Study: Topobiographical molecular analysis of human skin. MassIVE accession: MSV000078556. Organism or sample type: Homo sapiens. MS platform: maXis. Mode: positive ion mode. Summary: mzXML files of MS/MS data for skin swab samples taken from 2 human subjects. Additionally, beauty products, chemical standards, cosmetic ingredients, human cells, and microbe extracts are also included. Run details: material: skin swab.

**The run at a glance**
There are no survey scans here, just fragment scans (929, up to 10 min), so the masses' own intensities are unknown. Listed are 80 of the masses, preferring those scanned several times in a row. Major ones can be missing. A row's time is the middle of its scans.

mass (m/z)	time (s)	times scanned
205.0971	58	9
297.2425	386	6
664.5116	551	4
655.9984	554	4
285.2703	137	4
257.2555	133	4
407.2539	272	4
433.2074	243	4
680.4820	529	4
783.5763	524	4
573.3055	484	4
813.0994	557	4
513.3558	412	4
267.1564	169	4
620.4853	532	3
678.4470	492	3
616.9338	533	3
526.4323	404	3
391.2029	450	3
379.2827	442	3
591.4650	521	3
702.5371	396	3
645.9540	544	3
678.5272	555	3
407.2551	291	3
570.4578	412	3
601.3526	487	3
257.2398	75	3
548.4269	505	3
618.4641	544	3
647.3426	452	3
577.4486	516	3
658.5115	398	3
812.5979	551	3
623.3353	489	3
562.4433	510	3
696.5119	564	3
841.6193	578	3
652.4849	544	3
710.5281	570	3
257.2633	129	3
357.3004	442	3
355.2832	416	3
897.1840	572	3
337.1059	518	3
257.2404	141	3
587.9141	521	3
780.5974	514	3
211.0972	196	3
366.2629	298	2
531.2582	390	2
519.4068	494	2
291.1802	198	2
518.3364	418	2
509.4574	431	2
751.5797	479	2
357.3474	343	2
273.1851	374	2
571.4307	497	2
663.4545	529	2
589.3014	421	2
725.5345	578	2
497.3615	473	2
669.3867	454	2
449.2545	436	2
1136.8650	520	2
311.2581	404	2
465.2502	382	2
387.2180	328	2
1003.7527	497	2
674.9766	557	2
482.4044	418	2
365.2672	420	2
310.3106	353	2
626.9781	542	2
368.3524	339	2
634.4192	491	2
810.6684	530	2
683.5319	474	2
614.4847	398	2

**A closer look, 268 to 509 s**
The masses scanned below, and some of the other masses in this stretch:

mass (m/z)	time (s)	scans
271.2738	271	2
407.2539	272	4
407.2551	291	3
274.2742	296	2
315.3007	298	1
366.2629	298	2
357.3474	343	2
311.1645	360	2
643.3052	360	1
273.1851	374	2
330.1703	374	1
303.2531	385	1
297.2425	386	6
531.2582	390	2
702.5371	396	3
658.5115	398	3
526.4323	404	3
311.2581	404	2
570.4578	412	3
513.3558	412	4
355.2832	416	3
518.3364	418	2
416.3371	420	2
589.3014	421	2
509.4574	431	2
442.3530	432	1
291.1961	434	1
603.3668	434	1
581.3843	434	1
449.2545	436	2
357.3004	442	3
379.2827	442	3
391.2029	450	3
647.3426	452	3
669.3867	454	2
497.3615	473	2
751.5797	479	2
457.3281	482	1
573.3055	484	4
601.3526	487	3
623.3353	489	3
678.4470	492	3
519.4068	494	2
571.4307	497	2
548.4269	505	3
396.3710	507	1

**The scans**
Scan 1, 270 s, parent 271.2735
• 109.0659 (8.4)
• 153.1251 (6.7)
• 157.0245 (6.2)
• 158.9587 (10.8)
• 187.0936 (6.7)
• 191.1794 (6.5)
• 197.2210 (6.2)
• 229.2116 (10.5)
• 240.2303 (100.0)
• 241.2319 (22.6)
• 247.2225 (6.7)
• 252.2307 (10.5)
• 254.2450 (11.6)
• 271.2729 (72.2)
[M+H]+ of C16H34N2O; a weak lead is putrescine-C12:0, CCCCCCCCCCCC(=O)NCCCCN or something close to it. This scan alone may not settle the call. Confidence 0.59.
Annotated peaks:
- 109.0659 C7H9O+
- 240.2303 C15H30NO+ loss of CH5N
- 254.2450 C16H32NO+ loss of NH3
- 271.2729 C16H35N2O+ (precursor)

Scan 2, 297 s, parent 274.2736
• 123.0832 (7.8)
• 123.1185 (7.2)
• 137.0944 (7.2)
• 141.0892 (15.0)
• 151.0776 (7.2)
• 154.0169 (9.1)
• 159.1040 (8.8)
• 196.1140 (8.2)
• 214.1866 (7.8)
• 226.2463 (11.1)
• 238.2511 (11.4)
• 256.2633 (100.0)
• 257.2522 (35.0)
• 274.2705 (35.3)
Composition C16H36NO2+; not identified further. Confidence 0.91.
Annotated peaks:
- 238.2511 C16H32N+ loss of 2 H2O
- 256.2633 C16H34NO+ loss of H2O
- 274.2705 C16H36NO2+ (precursor)

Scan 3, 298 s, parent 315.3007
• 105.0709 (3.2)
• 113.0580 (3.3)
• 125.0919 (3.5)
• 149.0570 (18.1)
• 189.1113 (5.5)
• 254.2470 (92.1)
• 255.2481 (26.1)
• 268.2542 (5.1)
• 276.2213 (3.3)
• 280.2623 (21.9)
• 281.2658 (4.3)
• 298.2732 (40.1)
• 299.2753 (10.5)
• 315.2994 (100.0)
Likely formula C18H38N2O2 ([M+H]+, ion C18H39N2O2+). Confidence 0.90.
Annotated peaks:
- 254.2470 C16H32NO+ loss of C2H7NO
- 280.2623 C18H34NO+ loss of H2O + NH3
- 298.2732 C18H36NO2+ loss of NH3
- 315.2994 C18H39N2O2+ (precursor)

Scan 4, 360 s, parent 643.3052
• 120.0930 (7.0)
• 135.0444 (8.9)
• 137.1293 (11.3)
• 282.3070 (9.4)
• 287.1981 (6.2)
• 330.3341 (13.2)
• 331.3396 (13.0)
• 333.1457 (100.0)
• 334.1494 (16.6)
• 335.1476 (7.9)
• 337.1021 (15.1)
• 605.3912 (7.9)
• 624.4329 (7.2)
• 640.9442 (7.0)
[2M+Na]+ of C20H22O3; a weak lead is Avobenzone, COc1ccc(C(=O)CC(=O)c2ccc(C(C)(C)C)cc2)cc1 or something close to it. This ion alone may not settle the call. Confidence 0.59.
Annotated peaks:
- 135.0444 C8H7O2+

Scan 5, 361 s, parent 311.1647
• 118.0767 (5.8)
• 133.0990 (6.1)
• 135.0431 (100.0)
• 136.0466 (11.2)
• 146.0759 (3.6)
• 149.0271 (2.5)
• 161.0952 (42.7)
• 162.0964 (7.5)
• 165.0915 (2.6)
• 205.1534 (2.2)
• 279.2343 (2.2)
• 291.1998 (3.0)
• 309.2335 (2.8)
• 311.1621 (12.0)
Appears at about the same time as scan 4, and the two masses fit one molecule, C20H22O3, as [2M+Na]+ there and [M+H]+ here. [M+H]+ of C20H22O3; a weak lead is Avobenzone, COc1ccc(C(=O)CC(=O)c2ccc(C(C)(C)C)cc2)cc1 or something close to it. This scan alone may not settle the call. Confidence 0.69.
Chance of each structure for C20H22O3 [M+H]+:
- 44% Avobenzone, COc1ccc(C(=O)CC(=O)c2ccc(C(C)(C)C)cc2)cc1
- 56% other
Annotated peaks:
- 133.0990 C10H13+ loss of C10H10O3
- 135.0431 C8H7O2+ loss of C12H16O
- 161.0952 C11H13O+ loss of C9H10O2
- 311.1621 C20H23O3+ (precursor)

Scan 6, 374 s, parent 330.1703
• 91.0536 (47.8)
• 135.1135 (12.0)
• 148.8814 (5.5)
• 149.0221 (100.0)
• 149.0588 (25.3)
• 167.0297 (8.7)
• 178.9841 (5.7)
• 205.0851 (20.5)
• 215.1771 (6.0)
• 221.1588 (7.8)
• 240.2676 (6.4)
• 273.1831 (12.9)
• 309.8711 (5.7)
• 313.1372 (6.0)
Composition C19H24NO4+; not identified further. Confidence 0.98. Class: Benzene and substituted derivatives.
Annotated peaks:
- 91.0536 C7H7+
- 149.0221 C8H5O3+ loss of C11H19NO
- 149.0588 C9H9O2+ loss of C10H15NO2
- 205.0851 C12H13O3+ loss of C7H11NO
- 215.1771 C16H23+ loss of C3HNO4

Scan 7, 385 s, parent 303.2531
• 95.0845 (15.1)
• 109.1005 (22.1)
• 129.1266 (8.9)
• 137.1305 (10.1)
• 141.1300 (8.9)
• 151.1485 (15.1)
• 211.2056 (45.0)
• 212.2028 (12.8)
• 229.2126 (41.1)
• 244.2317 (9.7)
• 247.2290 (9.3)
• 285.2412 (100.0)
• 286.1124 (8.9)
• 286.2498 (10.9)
A weak lead: MG 14:0, C17H34O4, [M+H]+. Confidence 0.62.
Annotated peaks:
- 95.0845 C7H11+
- 109.1005 C8H13+
- 129.1266 C8H17O+ loss of C9H18O3
- 137.1305 C10H17+
- 151.1485 C11H19+
- 211.2056 C14H27O+ loss of C3H8O3
- 229.2126 C14H29O2+ loss of C3H6O2
- 285.2412 C17H33O3+ loss of H2O

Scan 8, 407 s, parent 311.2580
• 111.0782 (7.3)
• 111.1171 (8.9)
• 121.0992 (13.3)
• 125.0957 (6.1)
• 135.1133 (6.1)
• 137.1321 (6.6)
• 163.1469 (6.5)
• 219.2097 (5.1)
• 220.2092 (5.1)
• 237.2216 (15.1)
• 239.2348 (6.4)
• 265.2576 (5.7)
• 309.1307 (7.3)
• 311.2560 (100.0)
Composition C19H35O3+; not identified further. Confidence 0.95.
Annotated peaks:
- 111.0782 C7H11O+
- 111.1171 C8H15+
- 121.0992 C9H13+ loss of C10H22O3
- 125.0957 C8H13O+ loss of C11H22O2
- 137.1321 C10H17+ loss of C9H18O3
- 163.1469 C12H19+ loss of C7H16O3
- 219.2097 C16H27+ loss of C3H8O3
- 237.2216 C16H29O+ loss of C3H6O2
- 239.2348 C16H31O+ loss of C3H4O2
- 311.2560 C19H35O3+ (precursor)

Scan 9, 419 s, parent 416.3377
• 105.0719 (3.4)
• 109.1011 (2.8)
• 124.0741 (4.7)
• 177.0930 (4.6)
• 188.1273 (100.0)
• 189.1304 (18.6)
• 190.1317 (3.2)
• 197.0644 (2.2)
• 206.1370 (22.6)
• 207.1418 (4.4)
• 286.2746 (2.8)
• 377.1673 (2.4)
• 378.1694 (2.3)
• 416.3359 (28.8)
Likely formula C23H45NO5 ([M+H]+, ion C23H46NO5+). Confidence 0.92. Class: Fatty Acyls.
Chance of each structure for C23H45NO5 [M+H]+:
- 14% CCCCCCCCCCCCCC(=O)OCCCNC(=O)C(O)C(C)(C)CO (in silico)
- 86% other
Annotated peaks:
- 124.0741 C7H10NO+
- 188.1273 C9H18NO3+
- 206.1370 C9H20NO4+
- 416.3359 C23H46NO5+ (precursor)

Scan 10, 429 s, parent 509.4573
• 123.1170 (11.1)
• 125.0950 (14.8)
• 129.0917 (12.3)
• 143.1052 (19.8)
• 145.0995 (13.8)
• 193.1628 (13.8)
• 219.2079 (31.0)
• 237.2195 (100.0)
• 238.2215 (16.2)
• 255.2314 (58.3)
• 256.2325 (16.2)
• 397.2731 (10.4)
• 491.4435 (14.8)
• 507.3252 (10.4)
Best ion formula, uncertain: C32H61O4+. Confidence 0.79.
Annotated peaks:
- 123.1170 C9H15+
- 125.0950 C8H13O+
- 129.0917 C7H13O2+
- 143.1052 C8H15O2+
- 145.0995 C11H13+
- 219.2079 C16H27+
- 237.2195 C16H29O+
- 255.2314 C16H31O2+
- 491.4435 C32H59O3+ loss of H2O

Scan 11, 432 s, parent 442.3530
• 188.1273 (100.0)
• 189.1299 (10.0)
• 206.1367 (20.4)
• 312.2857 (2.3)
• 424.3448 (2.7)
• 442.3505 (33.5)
Likely formula C25H47NO5 ([M+H]+, ion C25H48NO5+). Confidence 0.97. Class: Fatty Acyls.
Annotated peaks:
- 188.1273 C9H18NO3+
- 206.1367 C9H20NO4+
- 442.3505 C25H48NO5+ (precursor)

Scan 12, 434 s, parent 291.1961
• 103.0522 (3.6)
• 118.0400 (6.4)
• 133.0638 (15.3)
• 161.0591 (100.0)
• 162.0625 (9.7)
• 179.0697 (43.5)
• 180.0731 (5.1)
[M+H]+ of C18H26O3: Octinoxate, CCCCC(CC)COC(=O)C=Cc1ccc(OC)cc1. Confidence 1.00. Class: Cinnamic acids and derivatives.
Chance of each structure for C18H26O3 [M+H]+:
- 100% Octinoxate, CCCCC(CC)COC(=O)C=Cc1ccc(OC)cc1
- 0% other
Annotated peaks:
- 133.0638 C9H9O+ loss of C9H18O2
- 161.0591 C10H9O2+ loss of C8H18O
- 179.0697 C10H11O3+ loss of C8H16

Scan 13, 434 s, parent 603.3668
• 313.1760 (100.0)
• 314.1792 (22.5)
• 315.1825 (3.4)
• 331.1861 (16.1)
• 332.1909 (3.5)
Elutes with scan 12, and together they fit one molecule, C18H26O3, as [M+H]+ there and [2M+Na]+ here. That would make the ion C36H52NaO6+.

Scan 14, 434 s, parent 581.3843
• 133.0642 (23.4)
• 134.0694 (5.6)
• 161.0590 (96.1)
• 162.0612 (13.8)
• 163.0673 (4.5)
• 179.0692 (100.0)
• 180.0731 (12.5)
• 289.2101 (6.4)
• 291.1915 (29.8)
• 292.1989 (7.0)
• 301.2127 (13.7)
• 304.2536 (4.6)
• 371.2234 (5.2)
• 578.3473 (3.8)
Comes out with scan 12, and the two masses fit one molecule, C18H26O3, as [M+H]+ there and [2M+H]+ here. That would make the ion C36H53O6+.
Annotated peaks:
- 133.0642 C9H9O+
- 161.0590 C10H9O2+
- 179.0692 C10H11O3+
- 291.1915 C18H27O3+
- 301.2127 C20H29O2+
- 371.2234 C23H31O4+

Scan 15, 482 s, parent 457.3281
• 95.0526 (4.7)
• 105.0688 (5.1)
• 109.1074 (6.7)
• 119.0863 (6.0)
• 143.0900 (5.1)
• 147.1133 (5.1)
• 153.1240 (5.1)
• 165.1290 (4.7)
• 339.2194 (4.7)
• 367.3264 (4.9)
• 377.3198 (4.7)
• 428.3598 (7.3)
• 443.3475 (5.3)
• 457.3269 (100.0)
Best ion formula, uncertain: C24H50KO5+. This ion alone may not settle the call.

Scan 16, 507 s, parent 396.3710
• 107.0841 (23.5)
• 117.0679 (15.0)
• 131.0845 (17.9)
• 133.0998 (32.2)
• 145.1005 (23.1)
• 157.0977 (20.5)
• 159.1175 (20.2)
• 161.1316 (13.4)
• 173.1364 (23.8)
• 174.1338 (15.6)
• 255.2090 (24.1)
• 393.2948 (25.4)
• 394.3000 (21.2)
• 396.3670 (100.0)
Best ion formula, uncertain: C29H47+. The selected precursor is its M+1 isotope peak. Confidence 0.57.

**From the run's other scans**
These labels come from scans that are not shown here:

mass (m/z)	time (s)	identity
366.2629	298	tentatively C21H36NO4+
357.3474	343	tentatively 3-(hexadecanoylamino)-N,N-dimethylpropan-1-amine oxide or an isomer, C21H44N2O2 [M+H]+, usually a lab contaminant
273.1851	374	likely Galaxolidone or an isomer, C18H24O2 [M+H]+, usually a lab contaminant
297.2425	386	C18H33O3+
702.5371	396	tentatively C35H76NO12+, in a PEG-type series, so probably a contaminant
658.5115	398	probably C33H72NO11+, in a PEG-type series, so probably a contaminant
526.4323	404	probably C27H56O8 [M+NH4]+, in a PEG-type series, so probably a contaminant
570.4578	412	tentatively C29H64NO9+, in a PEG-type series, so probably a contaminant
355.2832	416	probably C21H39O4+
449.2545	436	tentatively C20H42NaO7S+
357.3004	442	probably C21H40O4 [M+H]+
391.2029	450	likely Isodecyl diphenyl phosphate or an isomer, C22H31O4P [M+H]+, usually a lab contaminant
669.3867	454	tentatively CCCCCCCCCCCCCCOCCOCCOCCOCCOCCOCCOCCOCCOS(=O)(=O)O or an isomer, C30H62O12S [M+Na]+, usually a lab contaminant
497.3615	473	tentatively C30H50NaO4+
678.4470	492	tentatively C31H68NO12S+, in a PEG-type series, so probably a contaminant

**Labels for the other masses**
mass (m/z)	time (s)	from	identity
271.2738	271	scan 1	tentatively putrescine-C12:0 or an isomer, C16H34N2O [M+H]+
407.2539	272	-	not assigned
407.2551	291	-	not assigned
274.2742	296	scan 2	C16H36NO2+
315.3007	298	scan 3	probably C18H38N2O2 [M+H]+
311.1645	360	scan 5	tentatively Avobenzone or an isomer, C20H22O3 [M+H]+
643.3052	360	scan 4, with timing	probably [2M+Na]+ of the molecule that gives 311.1645 (tentatively Avobenzone or an isomer)
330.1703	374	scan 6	C19H24NO4+
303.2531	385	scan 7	tentatively MG 14:0, C17H34O4 [M+H]+
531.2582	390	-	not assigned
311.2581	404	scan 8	C19H35O3+
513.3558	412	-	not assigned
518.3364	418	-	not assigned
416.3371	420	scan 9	probably C23H45NO5 [M+H]+
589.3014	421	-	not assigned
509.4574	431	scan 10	tentatively C32H61O4+
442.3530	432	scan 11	probably C25H47NO5 [M+H]+
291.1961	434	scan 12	Octinoxate, C18H26O3 [M+H]+, usually a lab contaminant
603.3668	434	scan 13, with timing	probably [2M+Na]+ of the molecule that gives 291.1961 (Octinoxate), usually a lab contaminant
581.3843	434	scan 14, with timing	probably [2M+H]+ of the molecule that gives 291.1961 (Octinoxate), usually a lab contaminant
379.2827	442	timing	probably [M+Na]+ of the molecule that gives 357.3004 (C21H40O4)
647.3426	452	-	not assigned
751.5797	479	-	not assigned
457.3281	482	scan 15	tentatively C24H50KO5+
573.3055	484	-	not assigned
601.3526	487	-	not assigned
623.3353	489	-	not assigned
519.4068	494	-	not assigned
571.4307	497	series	likely a PEG-type polymer or detergent, one of a series 44.026 Da apart in neutral mass
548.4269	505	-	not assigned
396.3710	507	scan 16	perhaps an isotope peak of C29H47+

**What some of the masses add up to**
- At 360 s, 2 masses probably come from one molecule, tentatively Avobenzone or an isomer (C20H22O3): 311.1645 [M+H]+ and 643.3052 [2M+Na]+.
- At 434 s, 3 masses probably come from one molecule, Octinoxate (C18H26O3), usually a lab contaminant: 291.1961 [M+H]+, 581.3843 [2M+H]+ and 603.3668 [2M+Na]+.
- At 442 s, 2 masses probably come from one molecule, C21H40O4: 357.3004 [M+H]+ and 379.2827 [M+Na]+.